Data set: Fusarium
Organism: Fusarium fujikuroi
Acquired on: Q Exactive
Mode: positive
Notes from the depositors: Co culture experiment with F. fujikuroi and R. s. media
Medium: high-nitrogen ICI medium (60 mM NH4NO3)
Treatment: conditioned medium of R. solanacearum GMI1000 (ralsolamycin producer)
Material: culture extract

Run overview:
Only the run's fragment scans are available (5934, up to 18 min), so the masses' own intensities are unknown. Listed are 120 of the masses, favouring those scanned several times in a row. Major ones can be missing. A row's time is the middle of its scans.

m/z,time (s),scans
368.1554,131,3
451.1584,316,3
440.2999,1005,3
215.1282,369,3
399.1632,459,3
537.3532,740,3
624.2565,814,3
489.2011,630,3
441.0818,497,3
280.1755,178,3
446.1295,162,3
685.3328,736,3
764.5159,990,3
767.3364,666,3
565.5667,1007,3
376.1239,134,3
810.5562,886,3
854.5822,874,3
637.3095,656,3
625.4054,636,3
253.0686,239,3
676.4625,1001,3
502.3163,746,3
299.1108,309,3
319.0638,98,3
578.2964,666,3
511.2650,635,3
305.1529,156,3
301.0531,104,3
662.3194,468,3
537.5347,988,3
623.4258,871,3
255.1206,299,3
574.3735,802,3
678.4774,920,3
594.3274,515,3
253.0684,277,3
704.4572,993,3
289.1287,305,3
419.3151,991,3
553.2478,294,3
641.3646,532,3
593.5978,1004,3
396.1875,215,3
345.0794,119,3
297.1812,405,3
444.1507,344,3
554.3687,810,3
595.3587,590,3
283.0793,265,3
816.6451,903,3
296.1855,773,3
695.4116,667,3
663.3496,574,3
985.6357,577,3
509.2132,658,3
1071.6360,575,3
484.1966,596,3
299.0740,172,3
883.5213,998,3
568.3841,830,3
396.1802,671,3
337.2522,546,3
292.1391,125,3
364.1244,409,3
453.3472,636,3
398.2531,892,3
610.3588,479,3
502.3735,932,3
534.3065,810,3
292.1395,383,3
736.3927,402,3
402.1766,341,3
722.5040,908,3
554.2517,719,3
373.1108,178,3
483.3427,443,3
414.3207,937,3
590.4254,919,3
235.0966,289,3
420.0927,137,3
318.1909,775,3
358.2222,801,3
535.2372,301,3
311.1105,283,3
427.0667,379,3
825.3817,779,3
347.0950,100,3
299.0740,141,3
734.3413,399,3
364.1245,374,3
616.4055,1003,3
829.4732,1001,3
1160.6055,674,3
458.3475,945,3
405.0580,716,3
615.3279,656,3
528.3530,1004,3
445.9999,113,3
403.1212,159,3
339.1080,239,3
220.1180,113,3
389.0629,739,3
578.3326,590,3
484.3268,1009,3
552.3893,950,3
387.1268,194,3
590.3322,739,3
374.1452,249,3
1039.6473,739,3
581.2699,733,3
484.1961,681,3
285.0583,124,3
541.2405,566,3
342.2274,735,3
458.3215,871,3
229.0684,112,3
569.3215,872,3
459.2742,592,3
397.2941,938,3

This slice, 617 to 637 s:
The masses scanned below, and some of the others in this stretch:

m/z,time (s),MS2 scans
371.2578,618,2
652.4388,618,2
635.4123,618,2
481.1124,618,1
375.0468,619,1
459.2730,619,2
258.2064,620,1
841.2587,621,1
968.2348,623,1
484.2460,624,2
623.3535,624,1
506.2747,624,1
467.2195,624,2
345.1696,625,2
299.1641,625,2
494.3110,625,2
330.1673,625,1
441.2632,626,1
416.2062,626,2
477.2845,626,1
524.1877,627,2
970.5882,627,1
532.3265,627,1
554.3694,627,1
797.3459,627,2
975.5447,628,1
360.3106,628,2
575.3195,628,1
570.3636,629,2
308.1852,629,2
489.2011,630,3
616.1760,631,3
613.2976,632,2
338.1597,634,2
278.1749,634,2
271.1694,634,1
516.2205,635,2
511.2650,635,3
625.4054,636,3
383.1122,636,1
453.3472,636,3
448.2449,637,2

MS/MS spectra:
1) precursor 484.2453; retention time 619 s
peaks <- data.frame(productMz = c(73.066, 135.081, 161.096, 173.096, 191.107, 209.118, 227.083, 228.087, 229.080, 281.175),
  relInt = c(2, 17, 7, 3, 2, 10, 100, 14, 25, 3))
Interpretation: C25H39ClNO6+; most likely C25H35ClO6 as [M+NH4]+. No structure assigned. Confidence 0.94. Class: Benzene and substituted derivatives.
Peak assignments:
- 227.083 = C12H16ClO2+
- 209.118 = C12H17O3+
- 161.096 = C11H13O+
- 135.081 = C9H11O+
Structure candidates for C25H35ClO6 [M+NH4]+, most likely first:
- CC(C)(c1ccc(OCC(O)CCl)cc1)c1ccc(OCC(O)COCCCCO)cc1 0.26
- COCC(C)OCC(O)COc1ccc(C(C)(C)c2ccc(OCC(O)CCl)cc2)cc1 (in silico) 0.13
- none of these 0.61

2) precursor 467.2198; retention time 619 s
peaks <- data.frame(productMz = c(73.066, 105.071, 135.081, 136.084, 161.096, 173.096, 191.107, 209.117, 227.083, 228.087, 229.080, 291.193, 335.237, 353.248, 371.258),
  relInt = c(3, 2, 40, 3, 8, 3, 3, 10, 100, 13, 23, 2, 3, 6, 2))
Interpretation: Comes out with scan 1, and the two masses fit one molecule, C25H35ClO6, as [M+NH4]+ there and [M+H]+ here. So this ion is probably C25H36ClO6+.
Peak assignments:
- 353.248 = C24H33O2+
- 227.083 = C12H16ClO2+
- 209.117 = C12H17O3+
- 161.096 = C11H13O+
- 135.081 = C9H11O+
Structure candidates for C25H35ClO6 [M+H]+, most likely first:
- CC(C)(c1ccc(OCC(O)CCl)cc1)c1ccc(OCC(O)COCCCCO)cc1 0.16
- CCOCCOCC(O)COc1ccc(C(C)(C)c2ccc(OCC(O)CCl)cc2)cc1 (in silico) 0.03
- COCC(C)OCC(O)COc1ccc(C(C)(C)c2ccc(OCC(O)CCl)cc2)cc1 (in silico) 0.03
- none of these 0.78

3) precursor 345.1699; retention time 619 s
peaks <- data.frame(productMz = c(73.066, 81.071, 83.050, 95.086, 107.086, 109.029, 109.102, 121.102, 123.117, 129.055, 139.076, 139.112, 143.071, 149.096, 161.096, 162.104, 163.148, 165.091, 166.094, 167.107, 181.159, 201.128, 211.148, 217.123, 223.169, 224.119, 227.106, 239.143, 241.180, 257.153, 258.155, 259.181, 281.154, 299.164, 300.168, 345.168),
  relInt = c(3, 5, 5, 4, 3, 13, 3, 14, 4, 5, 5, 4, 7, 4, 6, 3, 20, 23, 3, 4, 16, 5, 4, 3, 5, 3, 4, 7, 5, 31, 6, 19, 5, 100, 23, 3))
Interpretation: The ion is C20H25O5+. Confidence 1.00.
Peak assignments:
- 345.168 = precursor
- 299.164 = C19H23O3+ (loss of CH2O2)
- 281.154 = C19H21O2+ (loss of CH2O2 + H2O)
- 257.153 = C17H21O2+ (loss of C3H4O3)
- 239.143 = C17H19O+
- 201.128 = C14H17O+
- 181.159 = C12H21O+
- 165.091 = C10H13O2+
- 163.148 = C12H19+
- 161.096 = C11H13O+
- 139.112 = C9H15O+
- 139.076 = C8H11O2+
- 129.055 = C6H9O3+
- 121.102 = C9H13+
- 109.029 = C6H5O2+
- 95.086 = C7H11+
- 83.050 = C5H7O+
- 81.071 = C6H9+

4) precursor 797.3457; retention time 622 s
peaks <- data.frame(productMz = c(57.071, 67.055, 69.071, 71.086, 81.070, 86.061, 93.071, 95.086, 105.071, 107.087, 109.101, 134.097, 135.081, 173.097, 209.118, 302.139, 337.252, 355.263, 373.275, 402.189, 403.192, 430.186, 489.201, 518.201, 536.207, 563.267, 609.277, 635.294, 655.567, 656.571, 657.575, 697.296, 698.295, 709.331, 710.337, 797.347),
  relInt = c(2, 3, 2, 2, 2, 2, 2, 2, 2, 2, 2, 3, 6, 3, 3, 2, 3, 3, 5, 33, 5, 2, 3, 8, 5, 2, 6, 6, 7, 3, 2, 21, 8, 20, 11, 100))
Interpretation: Precursor loses C6H10O5 to 635.294. Low-mass fragments fit 135.081 C9H11O+, 134.097 C9H12N+, 109.101 C8H13+, 107.087 C8H11+, 95.086 C7H11+, 86.061 C4H8NO+, 81.070 C6H9+, 71.086 C5H11+, 69.071 C5H9+.

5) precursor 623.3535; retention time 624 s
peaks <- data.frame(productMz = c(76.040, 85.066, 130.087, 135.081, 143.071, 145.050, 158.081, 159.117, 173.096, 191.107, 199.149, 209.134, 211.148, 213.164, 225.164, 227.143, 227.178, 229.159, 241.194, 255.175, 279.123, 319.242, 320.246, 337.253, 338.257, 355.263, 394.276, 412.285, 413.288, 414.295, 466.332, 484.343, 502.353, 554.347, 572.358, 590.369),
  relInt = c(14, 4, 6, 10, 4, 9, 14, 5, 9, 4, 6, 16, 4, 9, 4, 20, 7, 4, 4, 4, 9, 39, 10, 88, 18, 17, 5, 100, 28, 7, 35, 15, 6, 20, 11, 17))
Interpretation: Formula candidates: C32H51N2O10+ 0.20. Low-mass fragments fit 159.117 C12H15+, 135.081 C9H11O+, 130.087 C6H12NO2+, 76.040 C2H6NO2+.

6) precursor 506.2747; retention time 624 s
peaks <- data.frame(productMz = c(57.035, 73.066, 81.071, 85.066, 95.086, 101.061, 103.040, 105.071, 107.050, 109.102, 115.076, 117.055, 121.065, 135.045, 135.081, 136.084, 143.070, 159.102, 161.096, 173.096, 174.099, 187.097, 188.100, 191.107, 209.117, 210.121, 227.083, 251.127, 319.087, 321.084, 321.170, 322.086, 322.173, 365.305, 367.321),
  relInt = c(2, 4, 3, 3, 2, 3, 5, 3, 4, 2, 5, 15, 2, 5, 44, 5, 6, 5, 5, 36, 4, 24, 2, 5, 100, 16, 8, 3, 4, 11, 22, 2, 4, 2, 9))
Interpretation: Low-mass fragments fit 135.081 C9H11O+, 117.055 C5H9O3+, 103.040 C4H7O3+.

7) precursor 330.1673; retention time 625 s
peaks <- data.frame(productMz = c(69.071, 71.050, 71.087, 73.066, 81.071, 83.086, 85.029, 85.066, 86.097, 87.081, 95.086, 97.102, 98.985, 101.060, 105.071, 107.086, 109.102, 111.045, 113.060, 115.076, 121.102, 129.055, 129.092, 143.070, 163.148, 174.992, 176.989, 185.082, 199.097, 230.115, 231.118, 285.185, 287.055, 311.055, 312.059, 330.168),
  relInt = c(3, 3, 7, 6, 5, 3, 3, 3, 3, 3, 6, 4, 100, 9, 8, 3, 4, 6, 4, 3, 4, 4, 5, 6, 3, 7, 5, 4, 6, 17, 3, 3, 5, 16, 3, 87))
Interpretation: C17H25NNaO4+; most likely C17H25NO4 as [M+Na]+. No structure assigned. Confidence 0.86. Class: Carboxylic acids and derivatives. This ion alone may not settle the call.
Peak assignments:
- 330.168 = precursor
- 230.115 = C12H17NNaO2+
- 199.097 = C10H15O4+
- 129.092 = C7H13O2+
- 129.055 = C6H9O3+
- 113.060 = C6H9O2+
- 111.045 = C6H7O2+
- 109.102 = C8H13+
- 105.071 = C8H9+
- 101.060 = C5H9O2+
- 95.086 = C7H11+
- 81.071 = C6H9+
- 73.066 = C4H9O+
- 71.087 = C5H11+

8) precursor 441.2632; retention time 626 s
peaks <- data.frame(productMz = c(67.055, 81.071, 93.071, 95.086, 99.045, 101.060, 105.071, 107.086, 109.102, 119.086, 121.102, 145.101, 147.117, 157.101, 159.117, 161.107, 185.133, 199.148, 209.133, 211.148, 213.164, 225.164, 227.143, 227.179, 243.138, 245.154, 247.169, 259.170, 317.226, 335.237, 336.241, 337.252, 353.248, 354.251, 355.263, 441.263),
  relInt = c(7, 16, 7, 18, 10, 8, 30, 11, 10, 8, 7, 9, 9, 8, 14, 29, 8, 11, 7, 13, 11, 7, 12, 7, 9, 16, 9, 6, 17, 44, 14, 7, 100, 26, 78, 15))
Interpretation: Best ion formula, uncertain: C27H37O5+. Confidence 0.65.
Peak assignments:
- 441.263 = precursor
- 355.263 = C24H35O2+ (loss of C3H2O3)
- 353.248 = C24H33O2+ (loss of C3H4O3)
- 335.237 = C24H31O+
- 317.226 = C24H29+
- 259.170 = C17H23O2+
- 247.169 = C16H23O2+
- 245.154 = C16H21O2+
- 243.138 = C16H19O2+
- 227.143 = C16H19O+
- 225.164 = C17H21+
- 213.164 = C16H21+
- 211.148 = C16H19+
- 209.133 = C16H17+
- 199.148 = C15H19+
- 185.133 = C14H17+
- 159.117 = C12H15+
- 157.101 = C12H13+
- 147.117 = C11H15+
- 145.101 = C11H13+
- 121.102 = C9H13+
- 119.086 = C9H11+
- 109.102 = C8H13+
- 107.086 = C8H11+
- 105.071 = C8H9+
- 101.060 = C5H9O2+
- 99.045 = C5H7O2+
- 95.086 = C7H11+
- 93.071 = C7H9+
- 81.071 = C6H9+
- 67.055 = C5H7+

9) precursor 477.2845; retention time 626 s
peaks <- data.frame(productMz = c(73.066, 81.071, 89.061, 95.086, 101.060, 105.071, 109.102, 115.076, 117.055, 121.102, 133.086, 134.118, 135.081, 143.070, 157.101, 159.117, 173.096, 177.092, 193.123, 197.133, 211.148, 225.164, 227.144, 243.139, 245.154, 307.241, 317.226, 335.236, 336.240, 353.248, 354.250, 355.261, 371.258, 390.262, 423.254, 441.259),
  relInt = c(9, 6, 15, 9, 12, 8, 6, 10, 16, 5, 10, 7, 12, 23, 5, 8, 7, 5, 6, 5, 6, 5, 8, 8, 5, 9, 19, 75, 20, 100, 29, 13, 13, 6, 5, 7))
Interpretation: Best ion formula, uncertain: C27H41O7+. This ion alone may not settle the call. Confidence 0.72.
Peak assignments:
- 423.254 = C27H35O4+ (loss of 3 H2O)
- 371.258 = C24H35O3+
- 353.248 = C24H33O2+
- 317.226 = C24H29+
- 245.154 = C16H21O2+
- 243.139 = C16H19O2+
- 227.144 = C16H19O+
- 225.164 = C17H21+
- 197.133 = C15H17+
- 193.123 = C12H17O2+
- 177.092 = C11H13O2+
- 173.096 = C12H13O+
- 159.117 = C12H15+
- 157.101 = C12H13+
- 135.081 = C9H11O+
- 121.102 = C9H13+
- 117.055 = C5H9O3+
- 115.076 = C6H11O2+
- 109.102 = C8H13+
- 105.071 = C8H9+
- 101.060 = C5H9O2+
- 95.086 = C7H11+
- 81.071 = C6H9+
- 73.066 = C4H9O+

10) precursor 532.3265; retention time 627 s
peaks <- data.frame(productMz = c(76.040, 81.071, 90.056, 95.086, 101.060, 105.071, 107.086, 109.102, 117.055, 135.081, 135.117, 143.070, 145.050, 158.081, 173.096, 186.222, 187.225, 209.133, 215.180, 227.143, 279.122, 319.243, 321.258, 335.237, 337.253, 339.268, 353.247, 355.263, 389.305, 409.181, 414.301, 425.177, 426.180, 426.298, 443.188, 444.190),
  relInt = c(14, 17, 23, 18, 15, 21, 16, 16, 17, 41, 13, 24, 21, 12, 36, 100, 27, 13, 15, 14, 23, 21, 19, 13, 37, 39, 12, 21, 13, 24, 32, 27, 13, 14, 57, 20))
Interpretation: Best ion formula, uncertain: C30H46NO7+. Confidence 0.66.
Peak assignments:
- 426.298 = C24H42O6+•
- 414.301 = C26H40NO3+
- 389.305 = C25H41O3+
- 355.263 = C24H35O2+
- 353.247 = C24H33O2+
- 339.268 = C24H35O+
- 337.253 = C24H33O+
- 335.237 = C24H31O+
- 321.258 = C24H33+
- 319.243 = C24H31+
- 227.143 = C16H19O+
- 215.180 = C16H23+
- 209.133 = C16H17+
- 186.222 = C12H28N+
- 173.096 = C12H13O+
- 158.081 = C7H12NO3+
- 145.050 = C6H9O4+
- 135.117 = C10H15+
- 135.081 = C9H11O+
- 117.055 = C5H9O3+
- 109.102 = C8H13+
- 107.086 = C8H11+
- 105.071 = C8H9+
- 101.060 = C5H9O2+
- 95.086 = C7H11+
- 90.056 = C3H8NO2+
- 81.071 = C6H9+
- 76.040 = C2H6NO2+

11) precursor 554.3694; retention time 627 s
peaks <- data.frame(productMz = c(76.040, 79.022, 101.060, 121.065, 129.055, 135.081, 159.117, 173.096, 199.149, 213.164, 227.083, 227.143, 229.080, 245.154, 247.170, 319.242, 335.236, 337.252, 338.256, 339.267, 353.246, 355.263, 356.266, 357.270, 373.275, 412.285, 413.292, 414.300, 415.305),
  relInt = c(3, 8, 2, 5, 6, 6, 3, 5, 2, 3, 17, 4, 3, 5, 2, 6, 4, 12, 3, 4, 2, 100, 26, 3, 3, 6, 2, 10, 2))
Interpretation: Low-mass fragments fit 135.081 C9H11O+, 129.055 C6H9O3+.

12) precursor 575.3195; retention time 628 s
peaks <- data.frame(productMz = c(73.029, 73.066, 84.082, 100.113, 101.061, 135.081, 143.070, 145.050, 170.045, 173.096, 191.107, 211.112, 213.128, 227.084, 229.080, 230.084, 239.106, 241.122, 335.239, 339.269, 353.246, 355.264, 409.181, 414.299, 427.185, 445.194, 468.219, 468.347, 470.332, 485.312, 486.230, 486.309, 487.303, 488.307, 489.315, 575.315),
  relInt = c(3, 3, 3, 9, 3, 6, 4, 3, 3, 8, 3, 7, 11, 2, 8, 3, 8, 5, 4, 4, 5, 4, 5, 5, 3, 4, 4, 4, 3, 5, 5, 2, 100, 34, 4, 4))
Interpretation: Low-mass fragments fit 135.081 C9H11O+, 100.113 C6H14N+.

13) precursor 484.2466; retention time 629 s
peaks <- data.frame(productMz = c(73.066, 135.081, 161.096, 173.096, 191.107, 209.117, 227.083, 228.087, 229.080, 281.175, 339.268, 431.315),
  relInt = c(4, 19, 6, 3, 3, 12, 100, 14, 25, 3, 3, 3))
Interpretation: C25H39ClNO6+; most likely C25H35ClO6 as [M+NH4]+. No structure assigned. Confidence 0.94. Class: Benzene and substituted derivatives.
Peak assignments:
- 227.083 = C12H16ClO2+
- 209.117 = C12H17O3+
- 161.096 = C11H13O+
- 135.081 = C9H11O+
Structure candidates for C25H35ClO6 [M+NH4]+, most likely first:
- CC(C)(c1ccc(OCC(O)CCl)cc1)c1ccc(OCC(O)COCCCCO)cc1 0.26
- COCC(C)OCC(O)COc1ccc(C(C)(C)c2ccc(OCC(O)CCl)cc2)cc1 (in silico) 0.13
- none of these 0.61

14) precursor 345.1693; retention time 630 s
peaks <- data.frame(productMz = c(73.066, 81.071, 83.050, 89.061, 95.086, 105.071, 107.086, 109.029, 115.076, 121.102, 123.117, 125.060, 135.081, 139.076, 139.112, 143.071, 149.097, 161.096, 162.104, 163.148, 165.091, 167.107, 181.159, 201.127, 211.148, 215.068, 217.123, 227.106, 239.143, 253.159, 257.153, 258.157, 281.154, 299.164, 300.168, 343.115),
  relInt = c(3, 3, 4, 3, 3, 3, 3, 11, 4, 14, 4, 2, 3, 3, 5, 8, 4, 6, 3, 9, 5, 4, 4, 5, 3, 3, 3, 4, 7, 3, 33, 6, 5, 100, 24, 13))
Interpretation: The ion is C20H25O5+. Confidence 1.00.
Peak assignments:
- 299.164 = C19H23O3+ (loss of CH2O2)
- 281.154 = C19H21O2+ (loss of CH2O2 + H2O)
- 257.153 = C17H21O2+ (loss of C3H4O3)
- 239.143 = C17H19O+
- 201.127 = C14H17O+
- 181.159 = C12H21O+
- 167.107 = C10H15O2+
- 165.091 = C10H13O2+
- 163.148 = C12H19+
- 161.096 = C11H13O+
- 139.112 = C9H15O+
- 121.102 = C9H13+
- 115.076 = C6H11O2+
- 109.029 = C6H5O2+
- 83.050 = C5H7O+

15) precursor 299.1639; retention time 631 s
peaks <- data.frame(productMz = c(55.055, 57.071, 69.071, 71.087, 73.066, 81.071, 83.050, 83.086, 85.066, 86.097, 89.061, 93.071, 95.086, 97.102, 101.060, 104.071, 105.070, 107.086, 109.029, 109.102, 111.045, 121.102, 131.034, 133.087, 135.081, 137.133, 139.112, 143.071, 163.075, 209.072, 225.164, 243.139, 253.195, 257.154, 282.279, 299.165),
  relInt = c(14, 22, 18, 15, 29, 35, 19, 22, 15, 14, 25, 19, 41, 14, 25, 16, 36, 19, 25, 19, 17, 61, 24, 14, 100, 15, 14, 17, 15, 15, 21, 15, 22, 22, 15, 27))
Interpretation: Precursor loses C2H2O to 257.154, C2H2O3 to 225.164. Low-mass fragments fit 139.112 C9H15O+, 137.133 C10H17+, 135.081 C9H11O+, 133.087 C6H13O3+, 121.102 C9H13+, 111.045 C6H7O2+, 109.102 C8H13+, 109.029 C6H5O2+, 107.086 C8H11+, 105.070 C8H9+, 104.071 C4H10NO2+, 101.060 C5H9O2+, 97.102 C7H13+, 95.086 C7H11+, 93.071 C7H9+, 89.061 C4H9O2+, 86.097 C5H12N+, 85.066 C5H9O+, 83.086 C6H11+, 83.050 C5H7O+, 81.071 C6H9+.

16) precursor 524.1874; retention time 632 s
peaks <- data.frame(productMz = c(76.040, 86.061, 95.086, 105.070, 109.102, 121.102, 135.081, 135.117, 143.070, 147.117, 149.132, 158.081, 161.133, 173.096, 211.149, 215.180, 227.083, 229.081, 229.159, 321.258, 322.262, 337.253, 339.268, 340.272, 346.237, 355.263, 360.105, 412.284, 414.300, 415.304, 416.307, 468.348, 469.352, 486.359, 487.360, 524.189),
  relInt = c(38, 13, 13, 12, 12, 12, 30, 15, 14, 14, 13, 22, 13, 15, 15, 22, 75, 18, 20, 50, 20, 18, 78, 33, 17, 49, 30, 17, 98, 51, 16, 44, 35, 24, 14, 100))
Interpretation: Low-mass fragments fit 161.133 C12H17+, 149.132 C11H17+, 135.117 C10H15+, 121.102 C9H13+, 109.102 C8H13+, 105.070 C8H9+, 95.086 C7H11+, 86.061 C4H8NO+, 76.040 C2H6NO2+.

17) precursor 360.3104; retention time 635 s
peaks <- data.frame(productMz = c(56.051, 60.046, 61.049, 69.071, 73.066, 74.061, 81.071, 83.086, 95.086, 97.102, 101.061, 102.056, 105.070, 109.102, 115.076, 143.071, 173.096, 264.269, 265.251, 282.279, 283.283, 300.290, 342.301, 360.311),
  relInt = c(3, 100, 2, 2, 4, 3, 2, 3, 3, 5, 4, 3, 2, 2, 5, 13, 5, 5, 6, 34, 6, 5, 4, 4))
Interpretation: Likely the lipid Cer 20:0;O3 (C20H41NO4, [M+H]+). Confidence 0.77.
Peak assignments:
- 360.311 = precursor
- 300.290 = C18H38NO2+ (loss of C2H4O2)
- 282.279 = C18H36NO+ (loss of C2H6O3)
- 264.269 = C18H34N+
- 115.076 = C6H11O2+
- 101.061 = C5H9O2+
- 97.102 = C7H13+
- 73.066 = C4H9O+
- 60.046 = C2H6NO+

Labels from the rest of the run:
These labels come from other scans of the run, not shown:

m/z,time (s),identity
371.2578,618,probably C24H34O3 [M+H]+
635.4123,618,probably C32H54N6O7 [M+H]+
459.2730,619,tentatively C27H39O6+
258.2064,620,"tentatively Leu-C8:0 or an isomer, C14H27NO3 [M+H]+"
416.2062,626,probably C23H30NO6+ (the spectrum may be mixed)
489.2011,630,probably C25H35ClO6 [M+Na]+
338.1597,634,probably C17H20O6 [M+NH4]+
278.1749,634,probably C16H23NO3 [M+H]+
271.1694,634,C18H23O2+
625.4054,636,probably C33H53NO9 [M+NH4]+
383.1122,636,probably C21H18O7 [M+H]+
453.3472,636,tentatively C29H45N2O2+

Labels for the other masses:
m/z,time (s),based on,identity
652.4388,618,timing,probably [M+NH4]+ of the molecule that gives 635.4123 (C32H54N6O7)
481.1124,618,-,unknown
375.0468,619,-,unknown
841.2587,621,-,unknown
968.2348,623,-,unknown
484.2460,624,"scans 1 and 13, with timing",probably [M+NH4]+ of the molecule that gives 467.2195 (C25H35ClO6)
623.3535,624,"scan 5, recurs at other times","unknown (perhaps background, or a peak's tail)"
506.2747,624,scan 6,unknown
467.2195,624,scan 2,probably C25H35ClO6 [M+H]+
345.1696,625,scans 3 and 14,C20H25O5+
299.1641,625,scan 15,unknown
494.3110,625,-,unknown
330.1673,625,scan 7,probably C17H25NO4 [M+Na]+
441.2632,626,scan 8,tentatively C27H37O5+
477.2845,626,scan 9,tentatively C27H41O7+
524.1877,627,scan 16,unknown
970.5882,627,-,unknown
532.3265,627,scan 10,tentatively C30H46NO7+
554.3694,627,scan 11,unknown
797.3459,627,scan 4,unknown
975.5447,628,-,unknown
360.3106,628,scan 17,"likely Cer 20:0;O3, C20H41NO4 [M+H]+"
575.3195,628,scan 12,unknown
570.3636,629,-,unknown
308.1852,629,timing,probably [M+H]+ of the molecule that gives 330.1673 (C17H25NO4)
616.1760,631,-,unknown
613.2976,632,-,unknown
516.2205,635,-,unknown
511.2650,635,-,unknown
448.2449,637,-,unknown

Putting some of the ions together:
- At 618 s, 2 masses probably come from one molecule, C32H54N6O7: 635.4123 [M+H]+ and 652.4388 [M+NH4]+.
- At 624 s, 2 masses probably come from one molecule, C25H35ClO6: 467.2195 [M+H]+ and 484.2460 [M+NH4]+.
- At 625 s, 2 masses probably come from one molecule, C17H25NO4: 330.1673 [M+Na]+ and 308.1852 [M+H]+.